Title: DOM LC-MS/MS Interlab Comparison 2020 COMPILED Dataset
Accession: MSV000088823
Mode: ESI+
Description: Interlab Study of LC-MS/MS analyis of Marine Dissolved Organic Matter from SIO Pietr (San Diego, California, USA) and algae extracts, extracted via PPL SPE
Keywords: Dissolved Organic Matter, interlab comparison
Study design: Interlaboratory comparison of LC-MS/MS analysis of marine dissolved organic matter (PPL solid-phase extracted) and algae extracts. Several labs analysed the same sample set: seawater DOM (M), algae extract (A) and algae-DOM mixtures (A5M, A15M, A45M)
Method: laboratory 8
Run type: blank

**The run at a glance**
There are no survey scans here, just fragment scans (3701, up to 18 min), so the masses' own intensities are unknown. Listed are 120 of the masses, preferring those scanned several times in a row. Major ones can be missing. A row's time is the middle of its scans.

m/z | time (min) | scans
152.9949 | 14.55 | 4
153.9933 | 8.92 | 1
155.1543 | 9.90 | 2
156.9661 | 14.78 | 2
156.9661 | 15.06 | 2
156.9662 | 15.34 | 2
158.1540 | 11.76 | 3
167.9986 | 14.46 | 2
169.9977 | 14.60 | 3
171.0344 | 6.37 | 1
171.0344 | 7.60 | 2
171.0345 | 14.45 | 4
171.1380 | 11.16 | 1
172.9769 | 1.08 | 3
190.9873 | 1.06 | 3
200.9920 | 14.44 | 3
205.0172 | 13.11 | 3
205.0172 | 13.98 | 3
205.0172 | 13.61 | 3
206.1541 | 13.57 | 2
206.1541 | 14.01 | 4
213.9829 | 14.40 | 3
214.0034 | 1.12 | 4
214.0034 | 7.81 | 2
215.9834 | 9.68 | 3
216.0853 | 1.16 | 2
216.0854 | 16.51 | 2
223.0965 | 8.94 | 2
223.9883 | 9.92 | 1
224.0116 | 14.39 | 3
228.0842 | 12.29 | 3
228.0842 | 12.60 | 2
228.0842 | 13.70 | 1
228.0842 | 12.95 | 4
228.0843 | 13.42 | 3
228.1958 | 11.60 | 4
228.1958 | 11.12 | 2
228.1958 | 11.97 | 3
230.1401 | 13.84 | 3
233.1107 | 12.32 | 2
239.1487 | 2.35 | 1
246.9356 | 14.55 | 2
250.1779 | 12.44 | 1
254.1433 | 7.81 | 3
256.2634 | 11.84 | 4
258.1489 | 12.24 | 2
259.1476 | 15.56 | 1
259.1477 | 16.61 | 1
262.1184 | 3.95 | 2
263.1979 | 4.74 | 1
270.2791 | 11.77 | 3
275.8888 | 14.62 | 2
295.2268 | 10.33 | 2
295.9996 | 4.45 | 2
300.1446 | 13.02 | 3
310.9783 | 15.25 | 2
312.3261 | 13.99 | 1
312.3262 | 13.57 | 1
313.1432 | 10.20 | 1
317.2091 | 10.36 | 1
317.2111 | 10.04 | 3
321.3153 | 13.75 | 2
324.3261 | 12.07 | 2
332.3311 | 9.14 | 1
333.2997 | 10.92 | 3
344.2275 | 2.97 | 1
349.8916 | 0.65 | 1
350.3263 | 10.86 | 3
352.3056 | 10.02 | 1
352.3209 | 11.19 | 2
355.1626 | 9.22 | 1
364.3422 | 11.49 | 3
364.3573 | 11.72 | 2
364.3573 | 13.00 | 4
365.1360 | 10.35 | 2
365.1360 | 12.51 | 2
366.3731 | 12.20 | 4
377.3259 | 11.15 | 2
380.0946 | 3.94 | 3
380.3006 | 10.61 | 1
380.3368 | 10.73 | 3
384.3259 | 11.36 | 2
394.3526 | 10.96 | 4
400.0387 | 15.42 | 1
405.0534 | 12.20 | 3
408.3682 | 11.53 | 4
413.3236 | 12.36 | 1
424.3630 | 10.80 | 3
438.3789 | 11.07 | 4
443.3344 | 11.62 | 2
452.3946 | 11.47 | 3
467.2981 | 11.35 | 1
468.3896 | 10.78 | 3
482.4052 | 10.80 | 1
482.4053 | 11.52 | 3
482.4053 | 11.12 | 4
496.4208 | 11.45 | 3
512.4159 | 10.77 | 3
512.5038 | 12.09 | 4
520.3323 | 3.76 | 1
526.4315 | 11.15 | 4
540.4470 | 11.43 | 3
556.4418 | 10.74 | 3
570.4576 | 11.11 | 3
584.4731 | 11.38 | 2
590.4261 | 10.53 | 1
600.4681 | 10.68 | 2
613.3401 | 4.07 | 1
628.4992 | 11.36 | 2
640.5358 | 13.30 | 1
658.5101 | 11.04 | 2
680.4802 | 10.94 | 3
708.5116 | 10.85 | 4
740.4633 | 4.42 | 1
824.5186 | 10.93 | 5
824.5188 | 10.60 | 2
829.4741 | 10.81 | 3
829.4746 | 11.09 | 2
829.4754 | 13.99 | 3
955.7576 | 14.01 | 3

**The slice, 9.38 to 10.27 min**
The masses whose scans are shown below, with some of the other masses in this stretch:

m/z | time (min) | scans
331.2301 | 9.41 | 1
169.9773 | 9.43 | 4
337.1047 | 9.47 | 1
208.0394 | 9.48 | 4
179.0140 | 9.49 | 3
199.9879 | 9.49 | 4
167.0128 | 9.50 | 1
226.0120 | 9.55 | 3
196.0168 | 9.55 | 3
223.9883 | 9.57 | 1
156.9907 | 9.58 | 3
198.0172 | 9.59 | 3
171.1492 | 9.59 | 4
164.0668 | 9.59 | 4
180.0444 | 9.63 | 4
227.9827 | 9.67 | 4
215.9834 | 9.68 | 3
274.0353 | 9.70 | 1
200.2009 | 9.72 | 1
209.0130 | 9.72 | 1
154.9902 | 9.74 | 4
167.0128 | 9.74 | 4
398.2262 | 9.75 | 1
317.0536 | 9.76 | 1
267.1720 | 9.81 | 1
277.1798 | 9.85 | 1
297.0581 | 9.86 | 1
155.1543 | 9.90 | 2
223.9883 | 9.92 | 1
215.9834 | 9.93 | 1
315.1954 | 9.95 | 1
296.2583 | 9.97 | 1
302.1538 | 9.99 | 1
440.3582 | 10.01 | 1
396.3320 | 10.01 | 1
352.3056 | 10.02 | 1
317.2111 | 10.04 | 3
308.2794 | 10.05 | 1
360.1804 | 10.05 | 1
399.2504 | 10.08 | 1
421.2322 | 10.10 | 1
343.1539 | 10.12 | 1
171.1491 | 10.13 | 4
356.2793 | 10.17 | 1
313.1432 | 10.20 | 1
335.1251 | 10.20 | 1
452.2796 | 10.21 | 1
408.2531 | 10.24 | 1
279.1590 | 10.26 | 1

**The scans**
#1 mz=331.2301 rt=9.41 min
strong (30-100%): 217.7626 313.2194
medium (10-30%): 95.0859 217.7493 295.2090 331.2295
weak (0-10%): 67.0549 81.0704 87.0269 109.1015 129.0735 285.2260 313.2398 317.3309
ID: Best ion formula, uncertain: C18H35O3S+. This scan alone may not settle the call.

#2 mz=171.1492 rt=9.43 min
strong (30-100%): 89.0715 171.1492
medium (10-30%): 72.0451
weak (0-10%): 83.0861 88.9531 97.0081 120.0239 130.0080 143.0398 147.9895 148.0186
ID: C9H19N2O+; most likely C9H18N2O as [M+H]+. No structure assigned.
Chance of each structure for C9H18N2O [M+H]+:
3-Cyclohexyl-1,1-dimethylurea, CN(C)C(=O)NC1CCCCC1 0.25
none of these 0.75
Peak assignments:
72.0451 C3H6NO+ loss of C6H13N
83.0861 C6H11+ loss of C3H8N2O
89.0715 C3H9N2O+ loss of C6H10
171.1492 precursor

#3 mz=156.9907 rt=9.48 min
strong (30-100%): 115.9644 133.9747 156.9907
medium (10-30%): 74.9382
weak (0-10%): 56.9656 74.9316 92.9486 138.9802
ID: Likely inorganic or metal-containing ion.

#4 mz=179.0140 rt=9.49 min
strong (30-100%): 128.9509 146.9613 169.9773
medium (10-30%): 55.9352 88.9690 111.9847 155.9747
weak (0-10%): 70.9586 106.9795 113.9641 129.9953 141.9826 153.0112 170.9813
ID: Likely inorganic or metal-containing ion.

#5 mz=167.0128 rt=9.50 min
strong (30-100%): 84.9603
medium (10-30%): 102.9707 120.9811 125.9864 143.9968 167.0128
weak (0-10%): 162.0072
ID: Likely inorganic or metal-containing ion.

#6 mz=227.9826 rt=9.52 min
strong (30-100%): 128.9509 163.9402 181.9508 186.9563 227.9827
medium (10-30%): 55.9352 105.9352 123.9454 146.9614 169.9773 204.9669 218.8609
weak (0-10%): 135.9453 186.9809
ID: Likely inorganic or metal-containing ion.

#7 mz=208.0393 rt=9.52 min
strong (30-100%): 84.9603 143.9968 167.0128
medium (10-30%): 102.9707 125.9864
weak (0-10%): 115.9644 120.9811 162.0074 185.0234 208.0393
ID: Likely calcium adduct ion: CaC7H10N3O2+.

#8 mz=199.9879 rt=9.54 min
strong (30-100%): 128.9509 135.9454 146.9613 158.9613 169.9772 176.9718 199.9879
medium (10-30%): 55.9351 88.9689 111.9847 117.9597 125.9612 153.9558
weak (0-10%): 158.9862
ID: Likely inorganic or metal-containing ion.

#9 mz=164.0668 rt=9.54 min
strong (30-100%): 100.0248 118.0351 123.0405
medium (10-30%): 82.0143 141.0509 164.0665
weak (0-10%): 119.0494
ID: Likely magnesium adduct ion: MgC6H10N3O+.

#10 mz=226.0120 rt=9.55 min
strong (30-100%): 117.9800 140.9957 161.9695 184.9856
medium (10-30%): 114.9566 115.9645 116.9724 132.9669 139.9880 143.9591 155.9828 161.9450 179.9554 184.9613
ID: Likely inorganic or metal-containing ion.

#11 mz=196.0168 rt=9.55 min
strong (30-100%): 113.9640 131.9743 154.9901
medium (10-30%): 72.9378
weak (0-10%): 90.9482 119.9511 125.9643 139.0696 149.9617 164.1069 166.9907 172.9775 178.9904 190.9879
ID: Likely inorganic or metal-containing ion.

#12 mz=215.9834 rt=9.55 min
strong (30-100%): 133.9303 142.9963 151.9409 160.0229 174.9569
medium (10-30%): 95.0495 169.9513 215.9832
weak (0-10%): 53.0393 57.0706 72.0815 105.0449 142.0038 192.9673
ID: Likely inorganic or metal-containing ion. This scan alone may not settle the call.

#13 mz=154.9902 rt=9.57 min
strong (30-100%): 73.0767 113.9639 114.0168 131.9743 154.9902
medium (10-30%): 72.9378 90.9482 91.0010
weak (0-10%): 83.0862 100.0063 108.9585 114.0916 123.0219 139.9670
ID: Likely iron adduct ion: FeC4H7N2O+.

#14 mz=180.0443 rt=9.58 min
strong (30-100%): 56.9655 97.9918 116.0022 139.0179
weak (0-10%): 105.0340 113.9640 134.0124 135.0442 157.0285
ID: Likely calcium adduct ion: CaC6H10N3O+.

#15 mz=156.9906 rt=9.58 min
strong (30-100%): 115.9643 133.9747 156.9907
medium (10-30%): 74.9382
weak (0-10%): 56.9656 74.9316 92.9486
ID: Likely inorganic or metal-containing ion.

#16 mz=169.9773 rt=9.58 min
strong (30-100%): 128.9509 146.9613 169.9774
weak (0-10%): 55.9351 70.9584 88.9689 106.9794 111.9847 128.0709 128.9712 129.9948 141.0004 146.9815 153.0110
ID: Likely inorganic or metal-containing ion.

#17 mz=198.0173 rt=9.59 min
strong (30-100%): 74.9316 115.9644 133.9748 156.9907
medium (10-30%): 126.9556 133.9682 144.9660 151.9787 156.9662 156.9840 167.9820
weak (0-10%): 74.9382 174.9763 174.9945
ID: Likely inorganic or metal-containing ion.

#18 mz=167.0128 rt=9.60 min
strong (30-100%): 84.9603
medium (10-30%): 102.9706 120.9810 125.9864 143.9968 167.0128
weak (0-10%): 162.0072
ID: Likely inorganic or metal-containing ion.

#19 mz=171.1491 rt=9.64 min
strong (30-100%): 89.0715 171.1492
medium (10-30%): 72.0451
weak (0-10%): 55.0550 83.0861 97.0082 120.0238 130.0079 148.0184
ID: C9H19N2O+; most likely C9H18N2O as [M+H]+. No structure assigned.
Chance of each structure for C9H18N2O [M+H]+:
3-Cyclohexyl-1,1-dimethylurea, CN(C)C(=O)NC1CCCCC1 0.25
none of these 0.75
Peak assignments:
72.0451 C3H6NO+ loss of C6H13N
83.0861 C6H11+ loss of C3H8N2O
89.0715 C3H9N2O+ loss of C6H10
171.1492 precursor

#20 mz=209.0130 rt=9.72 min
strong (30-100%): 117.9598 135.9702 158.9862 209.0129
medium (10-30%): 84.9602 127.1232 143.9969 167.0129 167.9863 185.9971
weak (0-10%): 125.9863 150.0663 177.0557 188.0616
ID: Likely inorganic or metal-containing ion.

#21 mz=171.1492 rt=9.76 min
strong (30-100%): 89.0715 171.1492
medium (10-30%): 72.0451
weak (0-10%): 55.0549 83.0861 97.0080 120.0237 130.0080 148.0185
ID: C9H19N2O+; most likely C9H18N2O as [M+H]+. No structure assigned.
Chance of each structure for C9H18N2O [M+H]+:
3-Cyclohexyl-1,1-dimethylurea, CN(C)C(=O)NC1CCCCC1 0.25
none of these 0.75
Peak assignments:
72.0451 C3H6NO+ loss of C6H13N
83.0861 C6H11+ loss of C3H8N2O
89.0715 C3H9N2O+ loss of C6H10
171.1492 precursor

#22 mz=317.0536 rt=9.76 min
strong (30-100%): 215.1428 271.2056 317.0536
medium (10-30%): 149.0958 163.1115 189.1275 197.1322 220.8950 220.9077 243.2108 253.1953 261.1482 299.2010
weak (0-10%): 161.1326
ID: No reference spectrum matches. No confident formula.

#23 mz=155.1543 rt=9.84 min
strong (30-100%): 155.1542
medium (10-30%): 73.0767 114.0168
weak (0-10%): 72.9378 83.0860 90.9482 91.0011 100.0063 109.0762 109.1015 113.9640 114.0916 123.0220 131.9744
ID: Best ion formula, uncertain: C9H19N2+. The call may need more than this one scan.

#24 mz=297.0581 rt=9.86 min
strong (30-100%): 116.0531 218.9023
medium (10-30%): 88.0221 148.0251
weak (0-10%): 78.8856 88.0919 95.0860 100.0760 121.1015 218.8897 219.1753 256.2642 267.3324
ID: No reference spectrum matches. No confident formula.

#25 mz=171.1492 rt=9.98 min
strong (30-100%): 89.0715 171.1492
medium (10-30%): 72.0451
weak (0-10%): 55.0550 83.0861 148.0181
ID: C9H19N2O+; most likely C9H18N2O as [M+H]+. No structure assigned.
Chance of each structure for C9H18N2O [M+H]+:
3-Cyclohexyl-1,1-dimethylurea, CN(C)C(=O)NC1CCCCC1 0.28
none of these 0.72
Peak assignments:
72.0451 C3H6NO+ loss of C6H13N
83.0861 C6H11+ loss of C3H8N2O
89.0715 C3H9N2O+ loss of C6H10
171.1492 precursor

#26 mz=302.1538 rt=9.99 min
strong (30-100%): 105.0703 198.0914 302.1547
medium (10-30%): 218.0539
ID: C21H20NO+; most likely C21H19NO as [M+H]+. No structure assigned.
Peak assignments:
105.0703 C8H9+
198.0914 C13H12NO+
302.1547 precursor

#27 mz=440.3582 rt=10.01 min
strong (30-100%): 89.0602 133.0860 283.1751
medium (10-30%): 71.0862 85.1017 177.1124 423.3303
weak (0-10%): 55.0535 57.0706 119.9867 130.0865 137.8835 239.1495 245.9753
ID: Tentatively CCCCCCCCCCOCCOCCOCCOCCOCCOCCO or a related isomer (C22H46O7, [M+NH4]+).
Chance of each structure for C22H46O7 [M+NH4]+:
CCCCCCCCCCOCCOCCOCCOCCOCCOCCO 0.42
CCCCCCCCC(C)OCCOCCOCCOCCOCCOCCO (in silico) 0.05
CCCCCC(CCC)COCCOCCOCCOCCOCCOCCO 0.05
none of these 0.48
Peak assignments:
55.0535 C4H7+
57.0706 C4H9+
71.0862 C5H11+
85.1017 C6H13+
89.0602 C4H9O2+
133.0860 C6H13O3+
177.1124 C8H17O4+
239.1495 C10H23O6+
283.1751 C12H27O7+

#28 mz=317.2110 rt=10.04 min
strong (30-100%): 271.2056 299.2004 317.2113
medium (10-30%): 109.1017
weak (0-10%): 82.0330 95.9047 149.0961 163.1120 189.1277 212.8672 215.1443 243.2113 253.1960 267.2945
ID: C20H29O3+; most likely C20H28O3 as [M+H]+. No structure assigned.
Chance of each structure for C20H28O3 [M+H]+:
CC(C)C1=CCC2C(=CCC3C(C)(C(=O)O)CCCC23C)C1=O 0.09
C=CC1(C)CC2CCC3C(C)(C(=O)O)CCCC3(C)C2=CC1=O 0.08
7-oxo-13-epi-pimara-8,15-dien-18-oic acid, C=CC1(C)CCC2=C(C1)C(=O)CC1C(C)(C(=O)O)CCCC21C 0.08
Gibberellin A12 aldehyde, C=C1CC23CC1CCC2C1(C)CCCC(C)(C(=O)O)C1C3C=O 0.04
CC(C)C1=CC2=CCC3C(C)(C(=O)O)CCCC3(C)C2CC1=O 0.04
none of these 0.67
Peak assignments:
109.1017 C8H13+
149.0961 C10H13O+
243.2113 C18H27+ loss of C2H2O3
271.2056 C19H27O+ loss of CH2O2
317.2113 precursor

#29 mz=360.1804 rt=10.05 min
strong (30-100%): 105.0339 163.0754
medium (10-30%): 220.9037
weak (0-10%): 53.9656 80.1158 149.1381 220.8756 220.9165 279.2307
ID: The ion is C20H26NO5+.
Peak assignments:
105.0339 C7H5O+
163.0754 C10H11O2+

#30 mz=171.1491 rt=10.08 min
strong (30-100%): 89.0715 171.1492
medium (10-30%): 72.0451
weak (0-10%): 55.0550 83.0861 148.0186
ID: C9H19N2O+; most likely C9H18N2O as [M+H]+. No structure assigned.
Chance of each structure for C9H18N2O [M+H]+:
3-Cyclohexyl-1,1-dimethylurea, CN(C)C(=O)NC1CCCCC1 0.28
none of these 0.72
Peak assignments:
72.0451 C3H6NO+ loss of C6H13N
83.0861 C6H11+ loss of C3H8N2O
89.0715 C3H9N2O+ loss of C6H10
171.1492 precursor

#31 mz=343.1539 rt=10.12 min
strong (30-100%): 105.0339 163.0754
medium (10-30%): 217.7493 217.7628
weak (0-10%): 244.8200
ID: Tentatively Di(propylene glycol) dibenzoate, CC(COCC(C)OC(=O)c1ccccc1)OC(=O)c1ccccc1 (C20H22O5, [M+H]+).
Chance of each structure for C20H22O5 [M+H]+:
Di(propylene glycol) dibenzoate, CC(COCC(C)OC(=O)c1ccccc1)OC(=O)c1ccccc1 0.57
3-(3-benzoyloxypropoxy)propyl benzoate, O=C(OCCCOCCCOC(=O)c1ccccc1)c1ccccc1 0.14
2-(2-benzoyloxypropoxy)propyl benzoate, CC(COC(=O)c1ccccc1)OCC(C)OC(=O)c1ccccc1 0.13
3-(2-benzoyloxypropoxy)propyl benzoate, CC(COCCCOC(=O)c1ccccc1)OC(=O)c1ccccc1 0.03
none of these 0.13
Peak assignments:
105.0339 C7H5O+
163.0754 C10H11O2+

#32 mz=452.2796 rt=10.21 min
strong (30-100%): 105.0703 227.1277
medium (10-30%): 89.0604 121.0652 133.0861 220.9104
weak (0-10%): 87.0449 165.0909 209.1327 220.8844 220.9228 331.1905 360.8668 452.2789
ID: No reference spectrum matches. No confident formula.

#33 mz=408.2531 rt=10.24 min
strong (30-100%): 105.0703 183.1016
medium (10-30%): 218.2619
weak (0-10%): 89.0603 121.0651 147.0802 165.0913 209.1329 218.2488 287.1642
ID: Best ion formula, uncertain: C26H34NO3+.
Peak assignments:
105.0703 C8H9+
121.0651 C8H9O+
183.1016 C10H15O3+

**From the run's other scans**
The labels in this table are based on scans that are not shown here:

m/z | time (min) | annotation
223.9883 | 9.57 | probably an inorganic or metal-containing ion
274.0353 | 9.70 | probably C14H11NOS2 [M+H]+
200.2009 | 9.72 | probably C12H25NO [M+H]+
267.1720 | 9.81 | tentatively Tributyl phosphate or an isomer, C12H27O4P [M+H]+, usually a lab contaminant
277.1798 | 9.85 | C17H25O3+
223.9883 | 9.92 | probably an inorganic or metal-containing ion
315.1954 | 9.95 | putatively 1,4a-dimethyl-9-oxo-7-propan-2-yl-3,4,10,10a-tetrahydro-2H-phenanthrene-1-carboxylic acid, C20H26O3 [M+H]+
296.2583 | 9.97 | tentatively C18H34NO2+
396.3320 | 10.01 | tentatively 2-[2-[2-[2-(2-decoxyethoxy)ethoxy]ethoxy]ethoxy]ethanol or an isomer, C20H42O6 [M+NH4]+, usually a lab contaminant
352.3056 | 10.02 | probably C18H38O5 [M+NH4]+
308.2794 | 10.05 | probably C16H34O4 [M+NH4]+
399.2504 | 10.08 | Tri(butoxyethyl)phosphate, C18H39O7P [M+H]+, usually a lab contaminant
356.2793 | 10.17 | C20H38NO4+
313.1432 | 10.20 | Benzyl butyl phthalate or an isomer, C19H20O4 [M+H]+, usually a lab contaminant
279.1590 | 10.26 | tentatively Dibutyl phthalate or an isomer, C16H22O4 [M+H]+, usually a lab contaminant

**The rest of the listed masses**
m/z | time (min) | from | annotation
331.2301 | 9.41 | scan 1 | tentatively C18H35O3S+
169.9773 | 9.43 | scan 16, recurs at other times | probably an inorganic or metal-containing ion (perhaps background, or a peak's tail)
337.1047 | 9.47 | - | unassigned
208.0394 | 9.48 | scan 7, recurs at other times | probably a calcium adduct ion (perhaps background, or a peak's tail)
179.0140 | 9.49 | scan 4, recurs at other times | probably an inorganic or metal-containing ion (perhaps background, or a peak's tail)
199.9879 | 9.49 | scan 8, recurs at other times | probably an inorganic or metal-containing ion (perhaps background, or a peak's tail)
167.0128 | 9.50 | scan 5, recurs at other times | probably an inorganic or metal-containing ion (perhaps background, or a peak's tail)
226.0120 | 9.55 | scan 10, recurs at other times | probably an inorganic or metal-containing ion (perhaps background, or a peak's tail)
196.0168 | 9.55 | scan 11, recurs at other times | probably an inorganic or metal-containing ion (perhaps background, or a peak's tail)
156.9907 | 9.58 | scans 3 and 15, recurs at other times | probably an inorganic or metal-containing ion (perhaps background, or a peak's tail)
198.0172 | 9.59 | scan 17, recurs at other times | probably an inorganic or metal-containing ion (perhaps background, or a peak's tail)
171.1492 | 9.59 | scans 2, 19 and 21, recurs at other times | probably C9H18N2O [M+H]+ (perhaps background, or a peak's tail)
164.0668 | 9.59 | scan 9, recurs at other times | probably a magnesium adduct ion (perhaps background, or a peak's tail)
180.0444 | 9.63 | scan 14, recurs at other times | probably a calcium adduct ion (perhaps background, or a peak's tail)
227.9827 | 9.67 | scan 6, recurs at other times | probably an inorganic or metal-containing ion (perhaps background, or a peak's tail)
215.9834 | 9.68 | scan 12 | probably an inorganic or metal-containing ion
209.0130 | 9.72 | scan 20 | probably an inorganic or metal-containing ion
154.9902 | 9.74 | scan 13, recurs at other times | probably an iron adduct ion (perhaps background, or a peak's tail)
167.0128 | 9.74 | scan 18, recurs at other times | probably an inorganic or metal-containing ion (perhaps background, or a peak's tail)
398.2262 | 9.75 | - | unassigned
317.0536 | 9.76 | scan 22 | unassigned
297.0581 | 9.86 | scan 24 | unassigned
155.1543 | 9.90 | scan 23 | tentatively C9H19N2+
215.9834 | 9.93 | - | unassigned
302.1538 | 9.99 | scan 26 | probably C21H19NO [M+H]+
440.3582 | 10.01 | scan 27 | tentatively CCCCCCCCCCOCCOCCOCCOCCOCCOCCO or an isomer, C22H46O7 [M+NH4]+, usually a lab contaminant
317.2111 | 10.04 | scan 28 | probably C20H28O3 [M+H]+
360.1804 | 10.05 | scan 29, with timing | probably [M+NH4]+ of the molecule that gives 343.1539 (tentatively Di(propylene glycol) dibenzoate), usually a lab contaminant
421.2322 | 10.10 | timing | probably [M+Na]+ of the molecule that gives 399.2504 (Tri(butoxyethyl)phosphate), usually a lab contaminant
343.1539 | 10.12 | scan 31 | tentatively Di(propylene glycol) dibenzoate, C20H22O5 [M+H]+, usually a lab contaminant
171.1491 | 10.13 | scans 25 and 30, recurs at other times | probably C9H18N2O [M+H]+ (perhaps background, or a peak's tail)
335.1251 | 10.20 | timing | probably [M+Na]+ of the molecule that gives 313.1432 (Benzyl butyl phthalate or an isomer), usually a lab contaminant
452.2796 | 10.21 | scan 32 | unassigned
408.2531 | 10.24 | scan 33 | tentatively C26H34NO3+

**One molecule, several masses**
- At 10.08 min, 2 masses probably come from one molecule, Tri(butoxyethyl)phosphate (C18H39O7P), usually a lab contaminant: 399.2504 [M+H]+ and 421.2322 [M+Na]+.
- At 10.12 min, 2 masses probably come from one molecule, tentatively Di(propylene glycol) dibenzoate (C20H22O5), usually a lab contaminant: 343.1539 [M+H]+ and 360.1804 [M+NH4]+.
- At 10.20 min, 2 masses probably come from one molecule, Benzyl butyl phthalate or an isomer (C19H20O4), usually a lab contaminant: 313.1432 [M+H]+ and 335.1251 [M+Na]+.